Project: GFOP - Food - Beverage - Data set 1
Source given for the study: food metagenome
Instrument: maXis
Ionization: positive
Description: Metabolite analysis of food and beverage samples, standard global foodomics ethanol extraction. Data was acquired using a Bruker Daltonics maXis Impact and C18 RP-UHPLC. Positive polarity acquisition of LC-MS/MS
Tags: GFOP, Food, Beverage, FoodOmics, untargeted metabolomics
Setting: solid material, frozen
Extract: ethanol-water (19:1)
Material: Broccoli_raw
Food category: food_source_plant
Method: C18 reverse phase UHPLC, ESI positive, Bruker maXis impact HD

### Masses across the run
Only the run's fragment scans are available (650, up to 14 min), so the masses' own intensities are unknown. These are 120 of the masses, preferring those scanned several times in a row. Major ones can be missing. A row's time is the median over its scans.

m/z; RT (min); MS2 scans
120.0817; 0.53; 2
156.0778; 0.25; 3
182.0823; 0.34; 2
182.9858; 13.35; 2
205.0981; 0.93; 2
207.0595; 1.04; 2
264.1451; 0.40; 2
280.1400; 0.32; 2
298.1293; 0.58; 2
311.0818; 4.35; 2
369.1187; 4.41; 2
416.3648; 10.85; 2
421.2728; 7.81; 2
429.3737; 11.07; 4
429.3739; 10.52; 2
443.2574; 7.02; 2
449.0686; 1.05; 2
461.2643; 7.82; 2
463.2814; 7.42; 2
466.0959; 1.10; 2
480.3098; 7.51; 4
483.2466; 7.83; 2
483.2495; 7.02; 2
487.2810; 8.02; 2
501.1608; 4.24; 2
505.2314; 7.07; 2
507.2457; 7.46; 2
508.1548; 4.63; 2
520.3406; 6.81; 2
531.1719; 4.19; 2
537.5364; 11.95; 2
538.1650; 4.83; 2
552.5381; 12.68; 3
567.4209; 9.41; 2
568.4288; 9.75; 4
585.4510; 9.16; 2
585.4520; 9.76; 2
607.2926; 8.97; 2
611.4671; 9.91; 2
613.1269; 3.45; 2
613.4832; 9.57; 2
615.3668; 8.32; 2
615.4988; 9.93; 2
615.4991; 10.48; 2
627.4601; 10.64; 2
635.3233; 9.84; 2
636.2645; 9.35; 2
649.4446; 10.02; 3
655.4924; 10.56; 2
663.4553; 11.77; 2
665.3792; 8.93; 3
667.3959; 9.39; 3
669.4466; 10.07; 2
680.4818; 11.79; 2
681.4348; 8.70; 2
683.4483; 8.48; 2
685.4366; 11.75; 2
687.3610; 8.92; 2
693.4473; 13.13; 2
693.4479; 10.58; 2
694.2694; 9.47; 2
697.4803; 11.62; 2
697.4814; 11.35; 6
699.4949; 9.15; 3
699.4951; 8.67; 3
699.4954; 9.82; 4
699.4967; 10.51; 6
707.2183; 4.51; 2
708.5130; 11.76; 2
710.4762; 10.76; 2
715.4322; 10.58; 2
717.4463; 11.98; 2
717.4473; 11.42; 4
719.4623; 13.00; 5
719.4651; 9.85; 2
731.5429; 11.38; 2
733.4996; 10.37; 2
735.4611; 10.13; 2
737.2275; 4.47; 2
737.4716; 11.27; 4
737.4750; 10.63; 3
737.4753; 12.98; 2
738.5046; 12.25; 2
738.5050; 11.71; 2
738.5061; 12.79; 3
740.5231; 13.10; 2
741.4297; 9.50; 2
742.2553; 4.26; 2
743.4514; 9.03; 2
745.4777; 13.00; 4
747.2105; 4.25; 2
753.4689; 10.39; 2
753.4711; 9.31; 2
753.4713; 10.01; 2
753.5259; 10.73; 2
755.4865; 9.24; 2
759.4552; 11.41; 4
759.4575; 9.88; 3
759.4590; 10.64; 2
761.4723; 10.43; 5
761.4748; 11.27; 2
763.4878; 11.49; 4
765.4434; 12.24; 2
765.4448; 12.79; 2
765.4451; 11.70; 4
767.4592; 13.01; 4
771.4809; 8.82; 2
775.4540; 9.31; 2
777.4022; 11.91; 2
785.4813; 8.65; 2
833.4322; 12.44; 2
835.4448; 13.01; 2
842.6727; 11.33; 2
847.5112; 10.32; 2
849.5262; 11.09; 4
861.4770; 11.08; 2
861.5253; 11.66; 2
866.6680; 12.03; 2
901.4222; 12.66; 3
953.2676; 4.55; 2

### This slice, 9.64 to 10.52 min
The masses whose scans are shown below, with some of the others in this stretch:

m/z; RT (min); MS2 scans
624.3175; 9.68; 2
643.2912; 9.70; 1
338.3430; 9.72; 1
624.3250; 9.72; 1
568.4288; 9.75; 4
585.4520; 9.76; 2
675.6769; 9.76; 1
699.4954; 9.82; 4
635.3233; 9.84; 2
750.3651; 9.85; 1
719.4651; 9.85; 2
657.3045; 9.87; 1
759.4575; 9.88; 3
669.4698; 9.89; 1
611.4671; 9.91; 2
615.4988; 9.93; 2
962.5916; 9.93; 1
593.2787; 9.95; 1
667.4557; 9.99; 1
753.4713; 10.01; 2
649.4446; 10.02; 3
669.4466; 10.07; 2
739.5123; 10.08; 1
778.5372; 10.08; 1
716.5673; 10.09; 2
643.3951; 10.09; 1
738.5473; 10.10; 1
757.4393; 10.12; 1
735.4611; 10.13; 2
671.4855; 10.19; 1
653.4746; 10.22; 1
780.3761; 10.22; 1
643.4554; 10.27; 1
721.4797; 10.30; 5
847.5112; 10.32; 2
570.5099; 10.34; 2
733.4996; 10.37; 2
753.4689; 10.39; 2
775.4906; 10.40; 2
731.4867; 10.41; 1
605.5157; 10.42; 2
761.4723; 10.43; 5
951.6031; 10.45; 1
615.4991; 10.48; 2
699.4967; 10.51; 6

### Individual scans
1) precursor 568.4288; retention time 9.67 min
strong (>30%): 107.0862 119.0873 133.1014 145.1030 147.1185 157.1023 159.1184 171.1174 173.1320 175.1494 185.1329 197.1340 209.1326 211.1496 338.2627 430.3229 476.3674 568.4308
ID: Low-mass fragments fit 159.1184 C12H15+, 157.1023 C12H13+, 107.0862 C8H11+. Candidate ion formulas, none certain: C36H59NO2P+ 0.08. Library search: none.

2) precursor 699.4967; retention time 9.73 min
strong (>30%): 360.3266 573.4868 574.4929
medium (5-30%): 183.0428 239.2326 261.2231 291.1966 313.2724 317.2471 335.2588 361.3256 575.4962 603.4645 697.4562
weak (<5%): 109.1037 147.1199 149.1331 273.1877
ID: Tentatively CCC=CCC=CCC=CCCCCCCCC(=O)OC(COC(=O)CCCCCCCCCCCCCCC)COP(=O)(O)OCC or a related isomer (C39H71O8P, [M+H]+). Likely class: Glycerophospholipids.
Peak assignments: 149.1331 C11H17+ | 183.0428 C5H12O5P+ | 261.2231 C18H29O+ | 273.1877 C18H25O2+ | 291.1966 C18H27O3+ | 313.2724 C19H37O3+ | 317.2471 C21H33O2+ | 335.2588 C21H35O3+

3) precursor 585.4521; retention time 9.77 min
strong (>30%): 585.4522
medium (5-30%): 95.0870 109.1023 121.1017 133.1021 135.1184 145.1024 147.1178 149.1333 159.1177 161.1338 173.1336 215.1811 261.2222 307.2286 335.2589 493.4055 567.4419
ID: Ion formula probably C37H61O5+.
Peak assignments: 95.0870 C7H11+ | 109.1023 C8H13+ | 121.1017 C9H13+ | 133.1021 C10H13+ | 135.1184 C10H15+ | 145.1024 C11H13+ | 147.1178 C11H15+ | 149.1333 C11H17+ | 159.1177 C12H15+ | 161.1338 C12H17+ | 173.1336 C13H17+ | 215.1811 C16H23+ | 261.2222 C18H29O+ | 307.2286 C19H31O3+ | 335.2589 C21H35O3+ | 493.4055 C34H53O2+ (loss of C3H8O3) | 567.4419 C37H59O4+ (loss of H2O) | 585.4522 precursor

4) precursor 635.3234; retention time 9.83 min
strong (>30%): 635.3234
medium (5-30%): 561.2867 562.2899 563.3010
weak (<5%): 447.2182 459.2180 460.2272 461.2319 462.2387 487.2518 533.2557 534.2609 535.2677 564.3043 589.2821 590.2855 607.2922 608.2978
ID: Precursor loses C2H4 to 607.2922. Candidate ion formulas, none certain: C37H47O9+ 0.31. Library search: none.

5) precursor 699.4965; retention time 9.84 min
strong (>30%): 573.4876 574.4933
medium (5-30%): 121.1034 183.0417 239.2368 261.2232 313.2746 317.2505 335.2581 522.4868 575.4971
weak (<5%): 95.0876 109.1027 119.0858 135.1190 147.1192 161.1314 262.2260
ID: Tentatively CCC=CCC=CCC=CCCCCCCCC(=O)OC(COC(=O)CCCCCCCCCCCCCCC)COP(=O)(O)OCC or a related isomer (C39H71O8P, [M+H]+). Likely class: Glycerophospholipids.
Peak assignments: 95.0876 C7H11+ | 121.1034 C9H13+ | 135.1190 C10H15+ | 183.0417 C5H12O5P+ | 239.2368 C16H31O+ | 261.2232 C18H29O+ | 313.2746 C19H37O3+ | 317.2505 C21H33O2+ | 335.2581 C21H35O3+

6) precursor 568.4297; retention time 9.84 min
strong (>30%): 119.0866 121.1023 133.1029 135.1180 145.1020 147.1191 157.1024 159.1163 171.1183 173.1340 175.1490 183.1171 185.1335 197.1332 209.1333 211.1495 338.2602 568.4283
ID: Low-mass fragments fit 173.1340 C13H17+, 171.1183 C13H15+, 157.1024 C12H13+, 135.1180 C10H15+, 121.1023 C9H13+, 119.0866 C9H11+. Candidate ion formulas, none certain: C36H59NO2P+ 0.09. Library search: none.

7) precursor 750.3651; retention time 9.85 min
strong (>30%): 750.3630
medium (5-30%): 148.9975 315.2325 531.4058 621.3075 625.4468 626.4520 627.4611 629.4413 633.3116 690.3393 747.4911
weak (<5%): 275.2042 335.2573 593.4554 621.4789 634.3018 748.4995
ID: Formula: undetermined. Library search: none.

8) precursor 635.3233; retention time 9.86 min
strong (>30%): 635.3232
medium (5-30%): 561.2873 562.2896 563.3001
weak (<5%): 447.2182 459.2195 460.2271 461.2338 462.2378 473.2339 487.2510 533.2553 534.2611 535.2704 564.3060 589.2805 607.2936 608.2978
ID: Precursor loses C2H4 to 607.2936. Candidate ion formulas, none certain: C37H47O9+ 0.22. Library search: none.

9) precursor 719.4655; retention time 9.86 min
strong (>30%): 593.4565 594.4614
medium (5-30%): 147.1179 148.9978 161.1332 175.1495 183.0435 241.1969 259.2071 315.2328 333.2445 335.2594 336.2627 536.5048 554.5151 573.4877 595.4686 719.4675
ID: C41H68O8P+; most likely C41H67O8P as [M+H]+. No structure assigned. Likely class: Glycerophospholipids.
Peak assignments: 147.1179 C11H15+ | 161.1332 C12H17+ | 175.1495 C13H19+ | 241.1969 C18H25+ | 259.2071 C18H27O+ | 315.2328 C21H31O2+ | 333.2445 C21H33O3+ | 335.2594 C21H35O3+ | 719.4675 precursor

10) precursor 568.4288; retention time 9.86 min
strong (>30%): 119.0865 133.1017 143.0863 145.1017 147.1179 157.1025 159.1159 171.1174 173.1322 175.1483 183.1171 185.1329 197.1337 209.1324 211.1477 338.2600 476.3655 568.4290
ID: Low-mass fragments fit 157.1025 C12H13+, 147.1179 C11H15+, 119.0865 C9H11+. Formula: undetermined. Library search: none.

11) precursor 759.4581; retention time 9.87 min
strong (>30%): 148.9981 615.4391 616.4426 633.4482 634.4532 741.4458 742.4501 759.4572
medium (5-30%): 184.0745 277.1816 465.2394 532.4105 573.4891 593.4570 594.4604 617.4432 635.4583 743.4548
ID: Precursor loses H2O to 741.4458. Candidate ion formulas, none certain: C43H64N2NaO8+ 0.14; C40H63N4O10+ 0.09. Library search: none.

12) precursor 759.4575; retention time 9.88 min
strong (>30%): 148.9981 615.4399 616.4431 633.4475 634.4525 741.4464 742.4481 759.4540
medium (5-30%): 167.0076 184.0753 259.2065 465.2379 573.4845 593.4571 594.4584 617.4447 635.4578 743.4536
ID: Precursor loses H2O to 741.4464. Candidate ion formulas, none certain: C40H63N4O10+ 0.21. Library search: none.

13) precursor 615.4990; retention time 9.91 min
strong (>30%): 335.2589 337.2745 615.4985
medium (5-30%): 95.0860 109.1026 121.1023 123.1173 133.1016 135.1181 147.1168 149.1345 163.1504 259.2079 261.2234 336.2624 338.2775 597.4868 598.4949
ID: Ion formula probably C39H67O5+.
Peak assignments: 95.0860 C7H11+ | 109.1026 C8H13+ | 121.1023 C9H13+ | 123.1173 C9H15+ | 133.1016 C10H13+ | 135.1181 C10H15+ | 147.1168 C11H15+ | 149.1345 C11H17+ | 163.1504 C12H19+ | 259.2079 C18H27O+ | 261.2234 C18H29O+ | 335.2589 C21H35O3+ | 337.2745 C21H37O3+ | 597.4868 C39H65O4+ (loss of H2O) | 615.4985 precursor

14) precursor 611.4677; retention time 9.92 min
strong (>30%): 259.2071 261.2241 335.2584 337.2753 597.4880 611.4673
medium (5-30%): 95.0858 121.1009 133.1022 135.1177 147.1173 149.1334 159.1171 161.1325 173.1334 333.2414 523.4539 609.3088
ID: Ion formula probably C39H63O5+.
Peak assignments: 95.0858 C7H11+ | 121.1009 C9H13+ | 133.1022 C10H13+ | 135.1177 C10H15+ | 147.1173 C11H15+ | 149.1334 C11H17+ | 159.1171 C12H15+ | 161.1325 C12H17+ | 173.1334 C13H17+ | 259.2071 C18H27O+ | 261.2241 C18H29O+ | 333.2414 C21H33O3+ | 335.2584 C21H35O3+ | 337.2753 C21H37O3+ | 523.4539 C36H59O2+ (loss of C3H4O3) | 611.4673 precursor

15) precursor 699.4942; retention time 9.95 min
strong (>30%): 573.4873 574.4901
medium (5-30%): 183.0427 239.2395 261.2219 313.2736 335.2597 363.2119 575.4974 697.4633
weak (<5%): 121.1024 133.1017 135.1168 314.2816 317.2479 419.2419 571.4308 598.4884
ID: Tentatively CCC=CCC=CCC=CCCCCCCCC(=O)OC(COC(=O)CCCCCCCCCCCCCCC)COP(=O)(O)OCC or a related isomer (C39H71O8P, [M+H]+). Likely class: Glycerophospholipids.
Peak assignments: 121.1024 C9H13+ | 135.1168 C10H15+ | 183.0427 C5H12O5P+ | 239.2395 C16H31O+ | 261.2219 C18H29O+ | 313.2736 C19H37O3+ | 335.2597 C21H35O3+

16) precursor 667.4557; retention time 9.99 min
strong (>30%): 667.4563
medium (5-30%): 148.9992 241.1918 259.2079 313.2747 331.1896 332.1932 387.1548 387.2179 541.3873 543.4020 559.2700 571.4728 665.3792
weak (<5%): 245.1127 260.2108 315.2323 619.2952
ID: Formula: undetermined. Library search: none.

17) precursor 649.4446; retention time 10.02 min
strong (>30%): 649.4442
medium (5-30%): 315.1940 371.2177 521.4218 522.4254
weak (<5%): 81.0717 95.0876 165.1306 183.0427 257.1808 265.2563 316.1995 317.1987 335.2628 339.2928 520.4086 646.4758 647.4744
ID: Low-mass fragments fit 95.0876 C7H11+, 81.0717 C6H9+. Formula: undetermined. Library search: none.

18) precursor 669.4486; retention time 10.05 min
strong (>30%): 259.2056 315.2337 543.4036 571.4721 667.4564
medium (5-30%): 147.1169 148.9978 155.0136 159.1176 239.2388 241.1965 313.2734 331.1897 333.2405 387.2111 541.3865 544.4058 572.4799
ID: Ion formula probably C35H67NaO8P+. Another ion of the same compound would help confirm this.
Peak assignments: 147.1169 C11H15+ | 148.9978 C2H7NaO4P+ | 159.1176 C12H15+ | 239.2388 C16H31O+ | 241.1965 C18H25+ | 313.2734 C19H37O3+ | 333.2405 C19H34NaO3+ | 571.4721 C35H64NaO4+ (loss of H3PO4)

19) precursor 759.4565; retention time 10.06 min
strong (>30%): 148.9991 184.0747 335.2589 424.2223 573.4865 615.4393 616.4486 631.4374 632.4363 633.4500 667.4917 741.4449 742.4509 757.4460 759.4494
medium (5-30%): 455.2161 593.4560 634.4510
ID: Precursor loses H2O to 741.4449. Candidate ion formulas, none certain: C38H68N2O11P+ 0.11. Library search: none.

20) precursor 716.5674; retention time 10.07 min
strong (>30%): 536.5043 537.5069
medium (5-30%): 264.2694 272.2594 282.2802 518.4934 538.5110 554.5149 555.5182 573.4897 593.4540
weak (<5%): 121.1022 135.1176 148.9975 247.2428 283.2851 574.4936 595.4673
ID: C40H78NO9+; most likely C40H77NO9 as [M+H]+. No structure assigned. Likely class: Sphingolipids.
Peak assignments: 264.2694 C18H34N+ | 272.2594 C16H34NO2+ | 282.2802 C18H36NO+ | 518.4934 C34H64NO2+ | 536.5043 C34H66NO3+ | 554.5149 C34H68NO4+ | 573.4897 C37H65O4+

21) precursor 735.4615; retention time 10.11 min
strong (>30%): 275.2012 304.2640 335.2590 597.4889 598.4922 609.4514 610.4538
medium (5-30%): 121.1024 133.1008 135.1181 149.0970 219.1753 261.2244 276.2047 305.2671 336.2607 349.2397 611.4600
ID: Low-mass fragments fit 135.1181 C10H15+, 121.1024 C9H13+. Candidate ion formulas, none certain: C43H63N2O8+ 0.14. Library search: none.

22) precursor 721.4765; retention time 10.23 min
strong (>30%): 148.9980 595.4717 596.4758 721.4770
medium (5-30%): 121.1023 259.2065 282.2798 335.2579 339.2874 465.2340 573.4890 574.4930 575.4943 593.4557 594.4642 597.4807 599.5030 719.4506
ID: C39H71NaO8P+; most likely C39H71O8P as [M+Na]+. No structure assigned. Likely class: Glycerophospholipids.
Peak assignments: 121.1023 C9H13+ | 148.9980 C2H7NaO4P+ | 339.2874 C19H40NaO3+ | 599.5030 C37H68NaO4+ | 721.4770 precursor

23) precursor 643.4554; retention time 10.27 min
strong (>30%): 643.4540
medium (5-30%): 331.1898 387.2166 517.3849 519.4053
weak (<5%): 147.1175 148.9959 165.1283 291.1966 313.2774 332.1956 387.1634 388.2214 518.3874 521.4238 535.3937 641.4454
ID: Ion formula probably C37H64NaO7+.
Peak assignments: 147.1175 C11H15+ | 165.1283 C11H17O+ | 313.2774 C19H37O3+ | 387.2166 C21H32NaO5+ | 517.3849 C30H54NaO5+ | 643.4540 precursor

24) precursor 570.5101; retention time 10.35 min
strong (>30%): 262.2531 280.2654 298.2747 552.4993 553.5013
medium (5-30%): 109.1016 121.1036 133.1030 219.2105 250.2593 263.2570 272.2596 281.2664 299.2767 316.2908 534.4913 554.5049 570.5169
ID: C34H68NO5+; most likely C34H67NO5 as [M+H]+. No structure assigned.
Peak assignments: 109.1016 C8H13+ | 133.1030 C10H13+ | 219.2105 C16H27+ | 262.2531 C18H32N+ | 272.2596 C16H34NO2+ | 280.2654 C18H34NO+ | 298.2747 C18H36NO2+ | 534.4913 C34H64NO3+ (loss of 2 H2O) | 552.4993 C34H66NO4+ (loss of H2O) | 570.5169 precursor

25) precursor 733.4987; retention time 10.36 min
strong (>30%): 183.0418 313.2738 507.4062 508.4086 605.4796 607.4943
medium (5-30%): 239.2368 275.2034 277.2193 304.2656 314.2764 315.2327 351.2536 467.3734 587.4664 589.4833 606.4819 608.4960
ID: Formula: undetermined. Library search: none.

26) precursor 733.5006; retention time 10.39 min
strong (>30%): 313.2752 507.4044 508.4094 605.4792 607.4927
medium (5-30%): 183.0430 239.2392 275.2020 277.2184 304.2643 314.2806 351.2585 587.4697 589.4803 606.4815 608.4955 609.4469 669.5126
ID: Formula: undetermined. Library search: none.

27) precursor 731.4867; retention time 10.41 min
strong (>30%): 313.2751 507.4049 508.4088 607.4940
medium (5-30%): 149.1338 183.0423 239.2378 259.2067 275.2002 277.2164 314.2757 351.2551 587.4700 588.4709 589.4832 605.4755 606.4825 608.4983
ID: Low-mass fragments fit 149.1338 C11H17+. Candidate ion formulas, none certain: C39H72O10P+ 0.23. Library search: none.

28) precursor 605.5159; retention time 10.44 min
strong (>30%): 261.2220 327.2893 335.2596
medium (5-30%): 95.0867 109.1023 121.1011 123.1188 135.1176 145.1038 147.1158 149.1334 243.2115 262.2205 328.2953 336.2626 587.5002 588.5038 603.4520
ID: C38H69O5+; most likely C38H68O5 as [M+H]+. No structure assigned. Likely class: Glycerolipids.
Peak assignments: 95.0867 C7H11+ | 109.1023 C8H13+ | 121.1011 C9H13+ | 123.1188 C9H15+ | 135.1176 C10H15+ | 149.1334 C11H17+ | 243.2115 C18H27+ | 261.2220 C18H29O+ | 327.2893 C20H39O3+ | 335.2596 C21H35O3+

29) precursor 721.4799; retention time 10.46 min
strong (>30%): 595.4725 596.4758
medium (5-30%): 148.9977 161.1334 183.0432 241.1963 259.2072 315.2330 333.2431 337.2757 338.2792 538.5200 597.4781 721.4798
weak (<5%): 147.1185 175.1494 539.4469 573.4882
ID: Tentatively CCC=CCC=CCC=CCCCCCCCC(=O)OC(COC(=O)CCCCCCCCCCCCCCC)COP(=O)(O)OCC or a related isomer (C39H71O8P, [M+Na]+). Likely class: Glycerophospholipids. Another ion of the same compound would help confirm this.
Peak assignments: 147.1185 C11H15+ | 148.9977 C2H7NaO4P+ | 161.1334 C12H17+ | 175.1494 C13H19+ | 721.4798 precursor

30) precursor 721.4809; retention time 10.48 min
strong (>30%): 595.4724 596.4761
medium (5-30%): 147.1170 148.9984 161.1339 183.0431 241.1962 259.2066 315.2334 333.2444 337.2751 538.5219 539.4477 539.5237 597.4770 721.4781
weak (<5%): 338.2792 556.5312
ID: Tentatively CCC=CCC=CCC=CCCCCCCCC(=O)OC(COC(=O)CCCCCCCCCCCCCCC)COP(=O)(O)OCC or a related isomer (C39H71O8P, [M+Na]+). Likely class: Glycerophospholipids. Another ion of the same compound would help confirm this.
Peak assignments: 147.1170 C11H15+ | 148.9984 C2H7NaO4P+ | 161.1339 C12H17+ | 721.4781 precursor

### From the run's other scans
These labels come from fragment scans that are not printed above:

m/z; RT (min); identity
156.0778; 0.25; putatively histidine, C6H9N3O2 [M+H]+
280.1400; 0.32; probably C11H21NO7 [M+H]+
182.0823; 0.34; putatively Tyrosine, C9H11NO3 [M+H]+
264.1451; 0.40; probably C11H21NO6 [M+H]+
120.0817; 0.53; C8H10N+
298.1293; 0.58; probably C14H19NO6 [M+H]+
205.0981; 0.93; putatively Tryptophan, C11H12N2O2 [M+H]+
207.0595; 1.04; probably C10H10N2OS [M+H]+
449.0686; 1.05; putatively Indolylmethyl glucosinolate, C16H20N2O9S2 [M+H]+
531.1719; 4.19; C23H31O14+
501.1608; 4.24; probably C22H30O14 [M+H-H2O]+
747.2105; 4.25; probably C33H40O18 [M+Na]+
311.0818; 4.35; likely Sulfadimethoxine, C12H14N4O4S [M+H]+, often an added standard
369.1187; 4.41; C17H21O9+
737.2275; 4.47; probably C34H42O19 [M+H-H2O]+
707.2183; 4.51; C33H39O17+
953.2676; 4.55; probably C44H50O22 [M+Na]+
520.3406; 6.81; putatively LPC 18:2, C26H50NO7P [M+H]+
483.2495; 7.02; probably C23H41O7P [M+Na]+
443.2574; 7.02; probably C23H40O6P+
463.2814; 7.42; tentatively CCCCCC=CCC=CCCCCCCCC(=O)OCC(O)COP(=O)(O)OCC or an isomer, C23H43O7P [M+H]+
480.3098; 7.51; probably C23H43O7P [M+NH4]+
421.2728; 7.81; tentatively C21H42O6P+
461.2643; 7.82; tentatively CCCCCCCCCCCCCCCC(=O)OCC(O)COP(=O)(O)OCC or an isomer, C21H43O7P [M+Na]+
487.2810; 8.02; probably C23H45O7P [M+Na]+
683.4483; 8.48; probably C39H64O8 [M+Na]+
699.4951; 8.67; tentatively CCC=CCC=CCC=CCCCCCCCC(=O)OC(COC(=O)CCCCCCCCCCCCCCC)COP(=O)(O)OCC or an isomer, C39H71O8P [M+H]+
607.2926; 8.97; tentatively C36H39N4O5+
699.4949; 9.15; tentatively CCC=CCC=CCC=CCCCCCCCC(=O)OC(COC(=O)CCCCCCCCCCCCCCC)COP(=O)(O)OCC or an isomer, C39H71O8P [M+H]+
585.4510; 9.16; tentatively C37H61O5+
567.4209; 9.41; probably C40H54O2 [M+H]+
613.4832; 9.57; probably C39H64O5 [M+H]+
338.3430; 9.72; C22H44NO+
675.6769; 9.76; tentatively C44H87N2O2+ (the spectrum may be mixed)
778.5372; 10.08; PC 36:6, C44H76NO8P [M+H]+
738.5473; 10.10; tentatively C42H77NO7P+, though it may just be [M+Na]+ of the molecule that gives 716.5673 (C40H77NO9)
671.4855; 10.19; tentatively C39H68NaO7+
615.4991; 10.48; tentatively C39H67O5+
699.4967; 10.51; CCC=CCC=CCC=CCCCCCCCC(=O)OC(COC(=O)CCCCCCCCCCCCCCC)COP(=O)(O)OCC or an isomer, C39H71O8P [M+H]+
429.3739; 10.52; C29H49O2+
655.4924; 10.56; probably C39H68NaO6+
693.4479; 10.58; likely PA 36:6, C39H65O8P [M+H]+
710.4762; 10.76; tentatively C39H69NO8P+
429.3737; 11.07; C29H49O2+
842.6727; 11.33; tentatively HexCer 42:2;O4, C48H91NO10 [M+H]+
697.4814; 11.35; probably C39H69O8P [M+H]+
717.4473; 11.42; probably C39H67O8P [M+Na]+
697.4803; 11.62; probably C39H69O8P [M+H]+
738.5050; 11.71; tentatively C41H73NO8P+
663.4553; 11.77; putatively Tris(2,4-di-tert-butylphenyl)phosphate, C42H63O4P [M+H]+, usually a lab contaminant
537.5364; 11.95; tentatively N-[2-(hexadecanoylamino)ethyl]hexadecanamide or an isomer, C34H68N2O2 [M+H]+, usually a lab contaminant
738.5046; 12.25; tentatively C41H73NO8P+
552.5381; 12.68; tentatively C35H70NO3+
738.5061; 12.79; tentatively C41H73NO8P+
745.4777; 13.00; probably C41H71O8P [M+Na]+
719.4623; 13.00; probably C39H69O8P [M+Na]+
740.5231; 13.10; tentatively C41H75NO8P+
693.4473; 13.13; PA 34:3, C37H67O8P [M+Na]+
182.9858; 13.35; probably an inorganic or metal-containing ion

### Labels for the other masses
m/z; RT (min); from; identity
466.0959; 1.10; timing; probably [M+NH4]+ of the molecule that gives 449.0686 (putatively Indolylmethyl glucosinolate)
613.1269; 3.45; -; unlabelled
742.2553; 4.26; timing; probably [M+NH4]+ of the molecule that gives 747.2105 (C33H40O18)
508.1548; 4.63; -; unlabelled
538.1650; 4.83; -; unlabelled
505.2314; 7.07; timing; probably [M+2Na-H]+ of the molecule that gives 483.2495 (C23H41O7P)
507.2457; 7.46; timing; probably [M+2Na-H]+ of the molecule that gives 463.2814 (tentatively CCCCCC=CCC=CCCCCCCCC(=O)OCC(O)COP(=O)(O)OCC or an isomer)
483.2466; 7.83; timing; probably [M+2Na-H]+ of the molecule that gives 461.2643 (tentatively CCCCCCCCCCCCCCCC(=O)OCC(O)COP(=O)(O)OCC or an isomer)
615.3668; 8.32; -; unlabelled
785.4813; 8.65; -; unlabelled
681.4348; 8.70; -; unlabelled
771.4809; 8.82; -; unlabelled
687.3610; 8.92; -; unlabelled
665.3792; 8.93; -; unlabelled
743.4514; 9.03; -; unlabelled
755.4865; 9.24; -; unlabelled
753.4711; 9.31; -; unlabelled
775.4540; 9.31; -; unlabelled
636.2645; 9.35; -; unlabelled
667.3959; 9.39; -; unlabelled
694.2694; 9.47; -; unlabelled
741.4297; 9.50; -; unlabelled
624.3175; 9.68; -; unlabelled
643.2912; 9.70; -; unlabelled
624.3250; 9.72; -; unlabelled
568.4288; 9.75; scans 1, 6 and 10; unlabelled
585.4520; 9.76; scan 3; tentatively C37H61O5+
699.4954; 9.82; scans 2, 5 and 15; tentatively CCC=CCC=CCC=CCCCCCCCC(=O)OC(COC(=O)CCCCCCCCCCCCCCC)COP(=O)(O)OCC or an isomer, C39H71O8P [M+H]+
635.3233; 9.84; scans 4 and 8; unlabelled
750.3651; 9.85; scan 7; unlabelled
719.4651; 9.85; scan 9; probably C41H67O8P [M+H]+
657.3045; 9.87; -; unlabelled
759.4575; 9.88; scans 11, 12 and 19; unlabelled
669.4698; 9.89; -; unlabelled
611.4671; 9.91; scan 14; tentatively C39H63O5+
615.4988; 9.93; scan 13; tentatively C39H67O5+
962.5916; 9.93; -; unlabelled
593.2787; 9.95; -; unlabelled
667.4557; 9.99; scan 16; unlabelled
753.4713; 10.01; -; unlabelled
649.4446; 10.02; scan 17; unlabelled
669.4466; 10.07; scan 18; tentatively C35H67NaO8P+
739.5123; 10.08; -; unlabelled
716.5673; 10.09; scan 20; probably C40H77NO9 [M+H]+
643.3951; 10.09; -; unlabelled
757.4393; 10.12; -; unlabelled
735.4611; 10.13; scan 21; unlabelled
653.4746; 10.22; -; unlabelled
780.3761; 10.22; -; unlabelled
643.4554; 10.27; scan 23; tentatively C37H64NaO7+
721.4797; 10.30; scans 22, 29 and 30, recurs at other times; tentatively CCC=CCC=CCC=CCCCCCCCC(=O)OC(COC(=O)CCCCCCCCCCCCCCC)COP(=O)(O)OCC or an isomer, C39H71O8P [M+Na]+ (perhaps background, or a peak's tail)
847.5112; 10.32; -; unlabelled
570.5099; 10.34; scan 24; probably C34H67NO5 [M+H]+
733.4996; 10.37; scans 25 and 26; unlabelled
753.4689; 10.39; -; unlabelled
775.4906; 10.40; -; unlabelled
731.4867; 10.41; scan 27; unlabelled
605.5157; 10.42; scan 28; probably C38H68O5 [M+H]+
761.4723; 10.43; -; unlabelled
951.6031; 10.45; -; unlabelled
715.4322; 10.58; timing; probably [M+Na]+ of the molecule that gives 693.4479 (likely PA 36:6)
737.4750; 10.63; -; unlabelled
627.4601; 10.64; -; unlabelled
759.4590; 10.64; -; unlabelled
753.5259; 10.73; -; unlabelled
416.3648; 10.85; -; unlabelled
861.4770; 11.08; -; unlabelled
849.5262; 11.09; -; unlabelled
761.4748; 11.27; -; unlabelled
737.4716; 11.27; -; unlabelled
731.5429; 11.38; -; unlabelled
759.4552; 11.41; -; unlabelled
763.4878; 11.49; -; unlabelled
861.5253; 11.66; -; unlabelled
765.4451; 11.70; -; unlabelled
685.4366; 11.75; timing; probably [M+Na]+ of the molecule that gives 663.4553 (putatively Tris(2,4-di-tert-butylphenyl)phosphate), usually a lab contaminant
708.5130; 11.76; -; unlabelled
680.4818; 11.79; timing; probably [M+NH4]+ of the molecule that gives 663.4553 (putatively Tris(2,4-di-tert-butylphenyl)phosphate), usually a lab contaminant
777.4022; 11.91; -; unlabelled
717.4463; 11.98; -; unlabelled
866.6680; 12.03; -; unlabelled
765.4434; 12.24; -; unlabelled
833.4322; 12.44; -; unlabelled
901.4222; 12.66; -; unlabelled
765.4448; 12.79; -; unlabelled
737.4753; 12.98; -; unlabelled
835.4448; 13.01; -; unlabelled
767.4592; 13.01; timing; probably [M+2Na-H]+ of the molecule that gives 745.4777 (C41H71O8P)

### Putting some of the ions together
- At 1.05 min, 2 masses probably come from one molecule, putatively Indolylmethyl glucosinolate (C16H20N2O9S2): 449.0686 [M+H]+ and 466.0959 [M+NH4]+.
- At 4.25 min, 2 masses probably come from one molecule, C33H40O18: 747.2105 [M+Na]+ and 742.2553 [M+NH4]+.
- At 7.02 min, 2 masses probably come from one molecule, C23H41O7P: 483.2495 [M+Na]+ and 505.2314 [M+2Na-H]+.
- At 7.42 min, 2 masses probably come from one molecule, tentatively CCCCCC=CCC=CCCCCCCCC(=O)OCC(O)COP(=O)(O)OCC or an isomer (C23H43O7P): 463.2814 [M+H]+ and 507.2457 [M+2Na-H]+.
- At 7.82 min, 2 masses probably come from one molecule, tentatively CCCCCCCCCCCCCCCC(=O)OCC(O)COP(=O)(O)OCC or an isomer (C21H43O7P): 461.2643 [M+Na]+ and 483.2466 [M+2Na-H]+.
- At 10.58 min, 2 masses probably come from one molecule, likely PA 36:6 (C39H65O8P): 693.4479 [M+H]+ and 715.4322 [M+Na]+.
- At 11.77 min, 3 masses probably come from one molecule, putatively Tris(2,4-di-tert-butylphenyl)phosphate (C42H63O4P), usually a lab contaminant: 663.4553 [M+H]+, 685.4366 [M+Na]+ and 680.4818 [M+NH4]+.
- At 13.00 min, 2 masses probably come from one molecule, C41H71O8P: 745.4777 [M+Na]+ and 767.4592 [M+2Na-H]+.